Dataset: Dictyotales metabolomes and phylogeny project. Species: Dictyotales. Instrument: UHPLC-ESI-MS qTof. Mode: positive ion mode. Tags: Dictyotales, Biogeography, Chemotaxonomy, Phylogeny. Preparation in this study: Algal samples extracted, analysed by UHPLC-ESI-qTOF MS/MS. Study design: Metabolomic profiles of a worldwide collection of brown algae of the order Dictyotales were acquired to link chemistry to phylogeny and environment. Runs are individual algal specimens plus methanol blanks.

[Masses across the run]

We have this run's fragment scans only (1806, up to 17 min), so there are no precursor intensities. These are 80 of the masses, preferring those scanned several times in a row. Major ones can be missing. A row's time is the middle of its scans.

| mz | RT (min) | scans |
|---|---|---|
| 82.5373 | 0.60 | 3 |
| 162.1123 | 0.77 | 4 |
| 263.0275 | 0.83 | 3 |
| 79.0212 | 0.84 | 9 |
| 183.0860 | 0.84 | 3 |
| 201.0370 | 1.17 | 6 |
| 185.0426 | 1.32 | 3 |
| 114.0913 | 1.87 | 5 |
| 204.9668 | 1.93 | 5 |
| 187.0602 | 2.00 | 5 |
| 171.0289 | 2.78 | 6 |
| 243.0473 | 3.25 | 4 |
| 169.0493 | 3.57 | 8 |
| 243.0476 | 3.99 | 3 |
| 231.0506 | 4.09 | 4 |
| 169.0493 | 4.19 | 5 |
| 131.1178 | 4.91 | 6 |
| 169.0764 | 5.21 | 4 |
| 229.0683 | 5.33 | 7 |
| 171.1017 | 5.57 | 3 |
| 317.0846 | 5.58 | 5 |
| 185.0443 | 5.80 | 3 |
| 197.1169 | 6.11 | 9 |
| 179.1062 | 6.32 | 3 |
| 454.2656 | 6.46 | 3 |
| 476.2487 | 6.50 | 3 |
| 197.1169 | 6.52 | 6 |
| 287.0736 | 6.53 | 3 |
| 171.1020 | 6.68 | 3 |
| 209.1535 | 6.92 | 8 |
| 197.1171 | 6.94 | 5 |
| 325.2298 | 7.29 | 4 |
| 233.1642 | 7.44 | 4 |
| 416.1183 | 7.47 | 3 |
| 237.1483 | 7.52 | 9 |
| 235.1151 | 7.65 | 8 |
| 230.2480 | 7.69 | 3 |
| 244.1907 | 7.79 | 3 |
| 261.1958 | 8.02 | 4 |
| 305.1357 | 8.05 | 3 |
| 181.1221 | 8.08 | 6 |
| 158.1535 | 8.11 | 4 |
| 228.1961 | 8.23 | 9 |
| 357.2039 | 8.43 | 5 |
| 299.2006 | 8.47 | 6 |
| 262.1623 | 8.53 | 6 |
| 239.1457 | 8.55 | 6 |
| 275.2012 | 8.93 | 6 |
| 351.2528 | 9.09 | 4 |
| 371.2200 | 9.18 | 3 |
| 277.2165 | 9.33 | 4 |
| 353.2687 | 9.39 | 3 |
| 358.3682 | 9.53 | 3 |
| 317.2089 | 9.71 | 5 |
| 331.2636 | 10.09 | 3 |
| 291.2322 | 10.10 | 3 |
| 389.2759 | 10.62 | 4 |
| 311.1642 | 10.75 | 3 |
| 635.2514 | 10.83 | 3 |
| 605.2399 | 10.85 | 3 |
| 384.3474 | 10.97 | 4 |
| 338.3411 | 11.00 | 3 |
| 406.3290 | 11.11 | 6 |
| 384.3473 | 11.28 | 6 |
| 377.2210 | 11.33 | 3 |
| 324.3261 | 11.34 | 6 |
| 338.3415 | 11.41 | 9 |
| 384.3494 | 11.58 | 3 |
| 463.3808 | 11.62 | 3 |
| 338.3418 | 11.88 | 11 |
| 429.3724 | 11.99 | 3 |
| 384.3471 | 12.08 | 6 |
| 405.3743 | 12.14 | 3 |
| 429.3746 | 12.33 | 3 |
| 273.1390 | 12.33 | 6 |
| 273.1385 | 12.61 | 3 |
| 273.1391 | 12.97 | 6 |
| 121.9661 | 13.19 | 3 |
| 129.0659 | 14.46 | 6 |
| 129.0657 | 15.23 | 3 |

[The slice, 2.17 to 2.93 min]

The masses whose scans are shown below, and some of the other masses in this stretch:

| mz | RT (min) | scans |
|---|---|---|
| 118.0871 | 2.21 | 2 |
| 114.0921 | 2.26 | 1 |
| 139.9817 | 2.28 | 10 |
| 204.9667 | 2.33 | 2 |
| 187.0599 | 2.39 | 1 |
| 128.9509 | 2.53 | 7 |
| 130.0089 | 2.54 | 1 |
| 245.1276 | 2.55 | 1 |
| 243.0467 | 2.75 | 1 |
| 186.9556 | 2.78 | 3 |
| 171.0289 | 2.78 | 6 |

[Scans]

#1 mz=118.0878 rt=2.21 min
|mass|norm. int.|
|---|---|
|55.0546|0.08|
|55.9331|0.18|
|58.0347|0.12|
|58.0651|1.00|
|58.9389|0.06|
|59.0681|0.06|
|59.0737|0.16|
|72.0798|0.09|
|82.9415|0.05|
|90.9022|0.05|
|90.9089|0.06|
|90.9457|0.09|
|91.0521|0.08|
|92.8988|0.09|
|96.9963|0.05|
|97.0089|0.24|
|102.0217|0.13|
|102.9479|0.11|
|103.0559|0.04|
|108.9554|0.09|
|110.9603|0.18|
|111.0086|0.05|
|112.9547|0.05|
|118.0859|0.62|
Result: Low-mass fragments fit 58.0651 C3H8N+, 55.0546 C4H7+.

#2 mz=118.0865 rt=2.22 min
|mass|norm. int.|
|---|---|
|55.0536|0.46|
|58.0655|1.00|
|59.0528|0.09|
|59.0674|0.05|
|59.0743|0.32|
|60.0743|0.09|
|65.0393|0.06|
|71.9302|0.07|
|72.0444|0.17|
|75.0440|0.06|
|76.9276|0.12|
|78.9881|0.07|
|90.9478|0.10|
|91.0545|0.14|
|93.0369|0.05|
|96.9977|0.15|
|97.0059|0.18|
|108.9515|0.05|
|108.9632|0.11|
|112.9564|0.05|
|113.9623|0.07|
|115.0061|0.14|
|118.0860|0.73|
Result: Composition C5H12NO2+; not identified further.
Peaks: 118.0860 precursor | 75.0440 C3H7O2+ | 72.0444 C3H6NO+ | 65.0393 C5H5+ | 58.0655 C3H8N+ | 55.0536 C4H7+

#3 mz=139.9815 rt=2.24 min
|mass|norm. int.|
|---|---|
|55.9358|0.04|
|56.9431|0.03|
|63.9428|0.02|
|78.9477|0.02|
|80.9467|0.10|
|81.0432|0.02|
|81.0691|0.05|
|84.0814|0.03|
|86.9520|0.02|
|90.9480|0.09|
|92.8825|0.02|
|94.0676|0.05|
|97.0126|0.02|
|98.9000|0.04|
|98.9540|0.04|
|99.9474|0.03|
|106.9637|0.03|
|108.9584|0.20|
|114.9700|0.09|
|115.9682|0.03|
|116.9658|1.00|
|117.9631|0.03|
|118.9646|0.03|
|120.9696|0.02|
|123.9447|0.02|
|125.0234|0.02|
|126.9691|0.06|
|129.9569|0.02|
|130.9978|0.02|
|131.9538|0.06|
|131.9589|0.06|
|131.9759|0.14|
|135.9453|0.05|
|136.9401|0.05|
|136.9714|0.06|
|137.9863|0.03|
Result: Likely inorganic or metal-containing ion. This scan alone may not settle the call.

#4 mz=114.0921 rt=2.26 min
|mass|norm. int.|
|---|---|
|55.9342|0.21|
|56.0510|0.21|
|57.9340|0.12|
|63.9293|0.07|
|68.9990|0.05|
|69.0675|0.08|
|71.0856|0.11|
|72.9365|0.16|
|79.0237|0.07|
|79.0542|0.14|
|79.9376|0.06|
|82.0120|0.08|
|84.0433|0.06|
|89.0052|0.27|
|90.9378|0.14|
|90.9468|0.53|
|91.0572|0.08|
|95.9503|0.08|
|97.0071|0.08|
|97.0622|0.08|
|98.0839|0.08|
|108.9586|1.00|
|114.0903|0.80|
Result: Precursor loses H2O + NH3 to 79.0542, HNCO to 71.0856. Low-mass fragments fit 71.0856 C5H11+.

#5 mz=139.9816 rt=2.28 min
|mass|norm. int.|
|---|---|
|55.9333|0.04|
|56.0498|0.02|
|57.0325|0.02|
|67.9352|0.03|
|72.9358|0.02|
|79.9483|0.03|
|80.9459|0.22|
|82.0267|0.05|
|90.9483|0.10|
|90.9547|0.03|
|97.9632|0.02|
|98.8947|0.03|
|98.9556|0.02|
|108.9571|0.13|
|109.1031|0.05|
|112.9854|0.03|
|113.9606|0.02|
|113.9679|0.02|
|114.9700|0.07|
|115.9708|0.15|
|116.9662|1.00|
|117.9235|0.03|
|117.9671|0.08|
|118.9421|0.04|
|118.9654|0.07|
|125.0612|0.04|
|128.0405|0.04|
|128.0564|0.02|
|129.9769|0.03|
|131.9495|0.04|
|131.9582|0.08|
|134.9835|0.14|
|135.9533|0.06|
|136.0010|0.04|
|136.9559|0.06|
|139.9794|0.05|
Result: Likely inorganic or metal-containing ion. This scan alone may not settle the call.

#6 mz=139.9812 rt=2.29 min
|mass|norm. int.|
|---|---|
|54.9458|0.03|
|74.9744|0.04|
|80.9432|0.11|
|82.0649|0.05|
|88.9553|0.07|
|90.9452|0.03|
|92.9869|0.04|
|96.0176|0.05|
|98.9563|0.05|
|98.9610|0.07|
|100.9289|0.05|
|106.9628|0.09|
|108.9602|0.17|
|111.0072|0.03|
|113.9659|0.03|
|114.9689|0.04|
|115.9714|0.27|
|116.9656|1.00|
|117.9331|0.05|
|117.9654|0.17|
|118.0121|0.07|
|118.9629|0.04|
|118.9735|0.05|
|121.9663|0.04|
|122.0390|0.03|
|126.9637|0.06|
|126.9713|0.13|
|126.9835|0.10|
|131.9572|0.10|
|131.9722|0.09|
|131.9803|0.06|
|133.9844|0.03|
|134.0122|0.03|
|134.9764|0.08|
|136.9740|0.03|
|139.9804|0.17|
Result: Likely inorganic or metal-containing ion. This scan alone may not settle the call.

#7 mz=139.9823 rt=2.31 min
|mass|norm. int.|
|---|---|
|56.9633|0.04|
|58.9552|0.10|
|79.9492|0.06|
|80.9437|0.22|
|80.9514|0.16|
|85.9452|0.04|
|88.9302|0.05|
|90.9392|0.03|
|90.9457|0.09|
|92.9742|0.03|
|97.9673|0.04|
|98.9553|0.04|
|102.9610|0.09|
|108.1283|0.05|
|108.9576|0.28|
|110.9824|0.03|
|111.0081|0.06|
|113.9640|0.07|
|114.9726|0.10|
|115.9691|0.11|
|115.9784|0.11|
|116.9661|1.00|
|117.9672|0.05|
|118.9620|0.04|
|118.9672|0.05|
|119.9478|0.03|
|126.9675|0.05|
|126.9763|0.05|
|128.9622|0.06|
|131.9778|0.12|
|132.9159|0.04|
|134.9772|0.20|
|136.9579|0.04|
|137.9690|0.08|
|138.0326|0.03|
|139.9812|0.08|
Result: Likely inorganic or metal-containing ion. This scan alone may not settle the call.

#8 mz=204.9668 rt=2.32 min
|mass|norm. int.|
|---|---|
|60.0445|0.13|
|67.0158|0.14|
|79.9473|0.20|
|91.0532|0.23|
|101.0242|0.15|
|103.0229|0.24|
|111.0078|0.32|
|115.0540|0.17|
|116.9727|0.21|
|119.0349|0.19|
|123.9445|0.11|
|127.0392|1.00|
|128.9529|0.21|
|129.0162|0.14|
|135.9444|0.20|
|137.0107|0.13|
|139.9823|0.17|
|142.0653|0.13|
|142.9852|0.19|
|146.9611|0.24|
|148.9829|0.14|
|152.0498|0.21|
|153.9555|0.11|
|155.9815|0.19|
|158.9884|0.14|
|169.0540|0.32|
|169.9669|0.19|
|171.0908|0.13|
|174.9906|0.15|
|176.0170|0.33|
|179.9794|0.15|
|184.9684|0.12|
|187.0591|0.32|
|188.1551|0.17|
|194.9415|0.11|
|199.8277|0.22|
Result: No confident match or formula.

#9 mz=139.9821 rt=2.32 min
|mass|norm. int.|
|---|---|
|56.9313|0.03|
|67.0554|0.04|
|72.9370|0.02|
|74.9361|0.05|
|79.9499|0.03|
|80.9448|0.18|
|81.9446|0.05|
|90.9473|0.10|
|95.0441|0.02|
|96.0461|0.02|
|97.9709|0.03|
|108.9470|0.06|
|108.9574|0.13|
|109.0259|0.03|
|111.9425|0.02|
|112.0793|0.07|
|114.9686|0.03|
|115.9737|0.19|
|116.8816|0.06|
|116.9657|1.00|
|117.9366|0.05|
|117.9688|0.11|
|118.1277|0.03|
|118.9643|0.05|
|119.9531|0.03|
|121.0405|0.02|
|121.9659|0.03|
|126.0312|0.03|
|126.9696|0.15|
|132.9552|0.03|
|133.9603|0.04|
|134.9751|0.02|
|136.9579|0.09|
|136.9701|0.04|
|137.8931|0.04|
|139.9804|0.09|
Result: Likely inorganic or metal-containing ion. This scan alone may not settle the call.

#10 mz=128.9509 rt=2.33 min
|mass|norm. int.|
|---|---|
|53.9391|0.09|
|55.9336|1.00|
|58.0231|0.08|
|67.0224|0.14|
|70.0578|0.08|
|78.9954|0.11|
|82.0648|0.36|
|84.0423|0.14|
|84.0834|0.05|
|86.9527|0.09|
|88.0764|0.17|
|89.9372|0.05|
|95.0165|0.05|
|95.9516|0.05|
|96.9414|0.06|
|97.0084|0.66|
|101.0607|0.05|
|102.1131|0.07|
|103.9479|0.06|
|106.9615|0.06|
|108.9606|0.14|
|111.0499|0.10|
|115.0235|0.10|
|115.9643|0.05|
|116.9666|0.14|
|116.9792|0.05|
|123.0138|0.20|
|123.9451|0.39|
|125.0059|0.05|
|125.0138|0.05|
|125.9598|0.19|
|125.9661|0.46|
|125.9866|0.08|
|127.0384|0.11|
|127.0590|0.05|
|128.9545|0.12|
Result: Best ion formula, uncertain: C2H3Cl2O2+. This scan alone may not settle the call. Much of the strong signal is not assigned to this ion.

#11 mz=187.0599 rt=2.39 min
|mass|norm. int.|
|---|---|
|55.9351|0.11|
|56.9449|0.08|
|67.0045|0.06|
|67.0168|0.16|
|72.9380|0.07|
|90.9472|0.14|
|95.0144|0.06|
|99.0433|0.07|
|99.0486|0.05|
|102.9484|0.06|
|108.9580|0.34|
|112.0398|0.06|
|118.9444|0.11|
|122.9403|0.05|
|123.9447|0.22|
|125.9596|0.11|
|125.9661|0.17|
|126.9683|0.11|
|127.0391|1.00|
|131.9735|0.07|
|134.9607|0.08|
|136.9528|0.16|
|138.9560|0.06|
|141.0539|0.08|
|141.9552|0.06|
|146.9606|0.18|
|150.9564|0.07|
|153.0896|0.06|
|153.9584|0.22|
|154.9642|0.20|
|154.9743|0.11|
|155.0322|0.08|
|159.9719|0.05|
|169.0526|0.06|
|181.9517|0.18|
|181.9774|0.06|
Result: Best ion formula, uncertain: C8H11O5+. Much of the strong signal is not assigned to this ion.

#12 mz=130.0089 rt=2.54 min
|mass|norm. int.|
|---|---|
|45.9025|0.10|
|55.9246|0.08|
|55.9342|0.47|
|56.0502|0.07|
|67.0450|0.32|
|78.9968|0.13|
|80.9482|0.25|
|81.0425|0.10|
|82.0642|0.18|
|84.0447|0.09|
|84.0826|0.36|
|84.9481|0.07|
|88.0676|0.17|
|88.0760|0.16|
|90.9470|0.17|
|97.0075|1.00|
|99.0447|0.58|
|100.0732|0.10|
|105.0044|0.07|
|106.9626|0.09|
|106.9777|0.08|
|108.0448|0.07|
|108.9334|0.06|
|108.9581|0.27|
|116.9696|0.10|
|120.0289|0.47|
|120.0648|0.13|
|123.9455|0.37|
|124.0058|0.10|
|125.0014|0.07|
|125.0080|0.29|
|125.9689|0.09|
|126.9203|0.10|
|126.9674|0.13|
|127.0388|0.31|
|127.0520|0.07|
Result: No confident match or formula.

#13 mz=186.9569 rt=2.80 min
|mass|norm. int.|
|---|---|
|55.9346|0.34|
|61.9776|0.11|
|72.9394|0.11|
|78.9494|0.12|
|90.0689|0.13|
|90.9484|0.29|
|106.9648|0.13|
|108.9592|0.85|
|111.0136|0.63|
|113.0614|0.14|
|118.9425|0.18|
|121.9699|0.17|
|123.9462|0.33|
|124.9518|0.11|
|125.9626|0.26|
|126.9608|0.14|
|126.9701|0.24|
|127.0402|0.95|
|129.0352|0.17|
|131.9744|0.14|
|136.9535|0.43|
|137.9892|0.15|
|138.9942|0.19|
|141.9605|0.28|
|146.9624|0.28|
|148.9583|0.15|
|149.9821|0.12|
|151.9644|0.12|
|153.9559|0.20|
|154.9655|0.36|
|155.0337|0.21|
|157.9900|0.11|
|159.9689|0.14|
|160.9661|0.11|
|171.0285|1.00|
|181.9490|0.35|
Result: Likely inorganic or metal-containing ion. This scan alone may not settle the call.

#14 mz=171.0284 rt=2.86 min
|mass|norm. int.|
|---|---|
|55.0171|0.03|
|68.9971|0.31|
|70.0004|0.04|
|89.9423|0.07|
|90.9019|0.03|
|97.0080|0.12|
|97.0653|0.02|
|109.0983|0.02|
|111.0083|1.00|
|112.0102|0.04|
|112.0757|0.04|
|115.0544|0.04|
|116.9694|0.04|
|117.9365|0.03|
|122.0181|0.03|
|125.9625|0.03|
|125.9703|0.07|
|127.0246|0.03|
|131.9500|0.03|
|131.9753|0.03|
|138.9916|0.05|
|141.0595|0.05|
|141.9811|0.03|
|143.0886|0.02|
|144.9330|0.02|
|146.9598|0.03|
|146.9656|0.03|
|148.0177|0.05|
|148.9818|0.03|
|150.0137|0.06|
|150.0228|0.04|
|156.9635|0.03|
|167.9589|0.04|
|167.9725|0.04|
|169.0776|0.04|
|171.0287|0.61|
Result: C7H7O5+; most likely C7H6O5 as [M+H]+. No structure assigned.
Peaks: 171.0287 precursor | 111.0083 C5H3O3+ | 68.9971 C3HO2+
Ranked candidates for C7H6O5 [M+H]+: (2,6-dioxo-3H-pyran-3-yl) acetate, CC(=O)OC1C=CC(=O)OC1=O (0.09) | methyl 2-(2-oxo-1,3-dioxol-4-yl)prop-2-enoate, C=C(C(=O)OC)c1coc(=O)o1 (0.03) | something else (0.88)

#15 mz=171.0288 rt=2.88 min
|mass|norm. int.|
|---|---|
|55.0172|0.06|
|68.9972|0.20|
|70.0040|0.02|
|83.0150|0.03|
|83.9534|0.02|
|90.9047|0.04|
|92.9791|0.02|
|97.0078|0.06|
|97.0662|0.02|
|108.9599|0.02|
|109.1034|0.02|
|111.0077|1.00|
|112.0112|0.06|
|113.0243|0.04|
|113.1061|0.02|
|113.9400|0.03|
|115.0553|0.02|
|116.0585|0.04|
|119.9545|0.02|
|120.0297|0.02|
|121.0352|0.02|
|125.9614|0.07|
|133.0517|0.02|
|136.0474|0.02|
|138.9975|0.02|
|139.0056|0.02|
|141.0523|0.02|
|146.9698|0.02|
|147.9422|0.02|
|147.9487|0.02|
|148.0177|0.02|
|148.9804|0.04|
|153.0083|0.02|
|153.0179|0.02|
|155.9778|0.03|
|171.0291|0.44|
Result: C7H7O5+; most likely C7H6O5 as [M+H]+. No structure assigned.
Peaks: 171.0291 precursor | 111.0077 C5H3O3+ | 68.9972 C3HO2+ | 55.0172 C3H3O+
Ranked candidates for C7H6O5 [M+H]+: COC(=O)c1cc(O)cc(=O)o1 (in silico) (0.12) | methyl 3-hydroxy-4-oxopyran-2-carboxylate, COC(=O)c1occc(=O)c1O (0.08) | something else (0.80)

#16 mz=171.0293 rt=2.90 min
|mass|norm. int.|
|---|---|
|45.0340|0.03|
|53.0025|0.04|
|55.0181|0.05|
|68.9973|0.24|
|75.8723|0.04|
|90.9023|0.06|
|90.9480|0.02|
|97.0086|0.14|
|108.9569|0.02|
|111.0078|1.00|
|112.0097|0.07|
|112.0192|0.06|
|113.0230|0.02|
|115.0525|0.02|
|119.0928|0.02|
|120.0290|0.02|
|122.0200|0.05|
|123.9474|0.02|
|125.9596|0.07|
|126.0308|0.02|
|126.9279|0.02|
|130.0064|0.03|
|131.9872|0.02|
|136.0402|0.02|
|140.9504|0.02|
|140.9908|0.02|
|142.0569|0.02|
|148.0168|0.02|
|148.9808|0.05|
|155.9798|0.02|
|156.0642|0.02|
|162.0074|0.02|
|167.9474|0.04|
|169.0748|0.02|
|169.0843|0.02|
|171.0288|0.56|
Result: C7H7O5+; most likely C7H6O5 as [M+H]+. No structure assigned.
Peaks: 171.0288 precursor | 111.0078 C5H3O3+ | 68.9973 C3HO2+ | 55.0181 C3H3O+ | 53.0025 C3HO+
Ranked candidates for C7H6O5 [M+H]+: COC(=O)c1cc(O)cc(=O)o1 (in silico) (0.12) | methyl 3-hydroxy-4-oxopyran-2-carboxylate, COC(=O)c1occc(=O)c1O (0.08) | something else (0.80)

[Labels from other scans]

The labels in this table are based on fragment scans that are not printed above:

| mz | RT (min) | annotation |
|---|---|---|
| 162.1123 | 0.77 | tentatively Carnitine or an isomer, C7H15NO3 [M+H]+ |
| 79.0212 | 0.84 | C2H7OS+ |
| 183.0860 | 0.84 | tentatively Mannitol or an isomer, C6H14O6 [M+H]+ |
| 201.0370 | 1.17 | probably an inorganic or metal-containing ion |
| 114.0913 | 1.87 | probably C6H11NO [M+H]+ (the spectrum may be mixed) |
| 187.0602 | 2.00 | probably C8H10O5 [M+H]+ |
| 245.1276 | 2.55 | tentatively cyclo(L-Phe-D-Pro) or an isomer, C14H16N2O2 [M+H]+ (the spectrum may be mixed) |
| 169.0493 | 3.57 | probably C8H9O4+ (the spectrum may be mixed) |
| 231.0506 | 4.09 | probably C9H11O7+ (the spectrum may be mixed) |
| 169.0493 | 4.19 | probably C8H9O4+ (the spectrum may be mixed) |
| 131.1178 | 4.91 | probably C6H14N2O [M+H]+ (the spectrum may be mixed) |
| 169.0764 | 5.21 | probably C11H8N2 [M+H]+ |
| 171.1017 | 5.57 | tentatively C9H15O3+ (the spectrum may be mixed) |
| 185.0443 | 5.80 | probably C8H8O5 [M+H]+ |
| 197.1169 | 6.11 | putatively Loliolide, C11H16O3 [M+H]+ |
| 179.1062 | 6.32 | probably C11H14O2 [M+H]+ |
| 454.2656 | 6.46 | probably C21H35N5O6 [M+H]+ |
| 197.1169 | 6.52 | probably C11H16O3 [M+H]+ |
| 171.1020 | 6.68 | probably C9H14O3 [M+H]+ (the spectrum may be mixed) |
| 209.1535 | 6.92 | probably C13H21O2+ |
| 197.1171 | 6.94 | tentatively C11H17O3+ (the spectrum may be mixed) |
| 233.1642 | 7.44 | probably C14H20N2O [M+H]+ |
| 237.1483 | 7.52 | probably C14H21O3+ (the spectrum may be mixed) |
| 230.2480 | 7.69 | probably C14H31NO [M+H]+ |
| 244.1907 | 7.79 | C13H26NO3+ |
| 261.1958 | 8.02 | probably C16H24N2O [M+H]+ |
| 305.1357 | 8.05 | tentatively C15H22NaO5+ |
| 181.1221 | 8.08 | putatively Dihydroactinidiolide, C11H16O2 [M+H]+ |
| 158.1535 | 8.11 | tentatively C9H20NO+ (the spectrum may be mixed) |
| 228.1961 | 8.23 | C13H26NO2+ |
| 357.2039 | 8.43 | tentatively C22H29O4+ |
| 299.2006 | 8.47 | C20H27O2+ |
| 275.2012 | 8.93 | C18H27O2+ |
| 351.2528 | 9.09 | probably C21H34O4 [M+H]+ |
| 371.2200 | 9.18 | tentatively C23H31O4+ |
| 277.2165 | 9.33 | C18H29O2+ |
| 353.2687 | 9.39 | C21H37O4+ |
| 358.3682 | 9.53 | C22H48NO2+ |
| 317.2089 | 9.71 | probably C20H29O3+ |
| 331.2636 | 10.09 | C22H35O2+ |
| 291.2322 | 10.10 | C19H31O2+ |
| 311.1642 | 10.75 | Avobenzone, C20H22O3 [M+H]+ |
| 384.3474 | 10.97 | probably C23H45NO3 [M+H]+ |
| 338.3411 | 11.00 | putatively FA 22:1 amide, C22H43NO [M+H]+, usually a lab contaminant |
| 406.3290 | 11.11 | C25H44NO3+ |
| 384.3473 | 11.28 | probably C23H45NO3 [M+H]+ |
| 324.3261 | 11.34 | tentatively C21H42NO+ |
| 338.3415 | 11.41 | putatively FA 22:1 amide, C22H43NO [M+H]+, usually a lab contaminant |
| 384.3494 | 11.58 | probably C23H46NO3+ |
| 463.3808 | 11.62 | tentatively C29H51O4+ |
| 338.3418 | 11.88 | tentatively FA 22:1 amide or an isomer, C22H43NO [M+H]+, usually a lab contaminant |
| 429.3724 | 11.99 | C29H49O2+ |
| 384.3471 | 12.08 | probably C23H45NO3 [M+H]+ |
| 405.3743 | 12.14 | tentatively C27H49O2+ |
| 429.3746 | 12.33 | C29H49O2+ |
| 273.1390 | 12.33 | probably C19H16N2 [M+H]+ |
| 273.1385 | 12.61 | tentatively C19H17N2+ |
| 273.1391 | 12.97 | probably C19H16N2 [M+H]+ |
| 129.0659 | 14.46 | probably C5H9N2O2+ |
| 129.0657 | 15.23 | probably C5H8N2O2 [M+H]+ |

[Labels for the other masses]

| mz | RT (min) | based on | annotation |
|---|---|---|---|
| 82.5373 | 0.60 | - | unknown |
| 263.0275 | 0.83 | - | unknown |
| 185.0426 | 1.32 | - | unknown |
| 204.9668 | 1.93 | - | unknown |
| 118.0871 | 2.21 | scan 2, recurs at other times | C5H12NO2+ (perhaps background, or a peak's tail) |
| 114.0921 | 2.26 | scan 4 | unknown |
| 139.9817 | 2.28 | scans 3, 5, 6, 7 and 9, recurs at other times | probably an inorganic or metal-containing ion (perhaps background, or a peak's tail) |
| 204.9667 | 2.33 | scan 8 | unknown |
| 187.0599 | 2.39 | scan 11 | tentatively C8H11O5+ (the spectrum may be mixed) |
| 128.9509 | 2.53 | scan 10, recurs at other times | tentatively C2H3Cl2O2+ (the spectrum may be mixed) (perhaps background, or a peak's tail) |
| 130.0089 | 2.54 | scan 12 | unknown |
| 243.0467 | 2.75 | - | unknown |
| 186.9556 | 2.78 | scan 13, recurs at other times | probably an inorganic or metal-containing ion (perhaps background, or a peak's tail) |
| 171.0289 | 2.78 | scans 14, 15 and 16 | probably C7H6O5 [M+H]+ |
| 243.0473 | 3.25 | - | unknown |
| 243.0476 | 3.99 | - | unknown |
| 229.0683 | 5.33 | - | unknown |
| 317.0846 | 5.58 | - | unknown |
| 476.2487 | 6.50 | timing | probably [M+Na]+ of the molecule that gives 454.2656 (C21H35N5O6) |
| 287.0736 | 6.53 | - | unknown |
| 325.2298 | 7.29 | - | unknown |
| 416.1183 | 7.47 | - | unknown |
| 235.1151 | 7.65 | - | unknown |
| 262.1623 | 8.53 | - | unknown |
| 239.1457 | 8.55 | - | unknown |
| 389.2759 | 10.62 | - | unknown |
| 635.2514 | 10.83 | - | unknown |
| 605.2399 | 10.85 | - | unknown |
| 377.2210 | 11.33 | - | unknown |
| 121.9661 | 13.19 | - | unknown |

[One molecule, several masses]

- At 6.46 min, 2 masses probably come from one molecule, C21H35N5O6: 454.2656 [M+H]+ and 476.2487 [M+Na]+.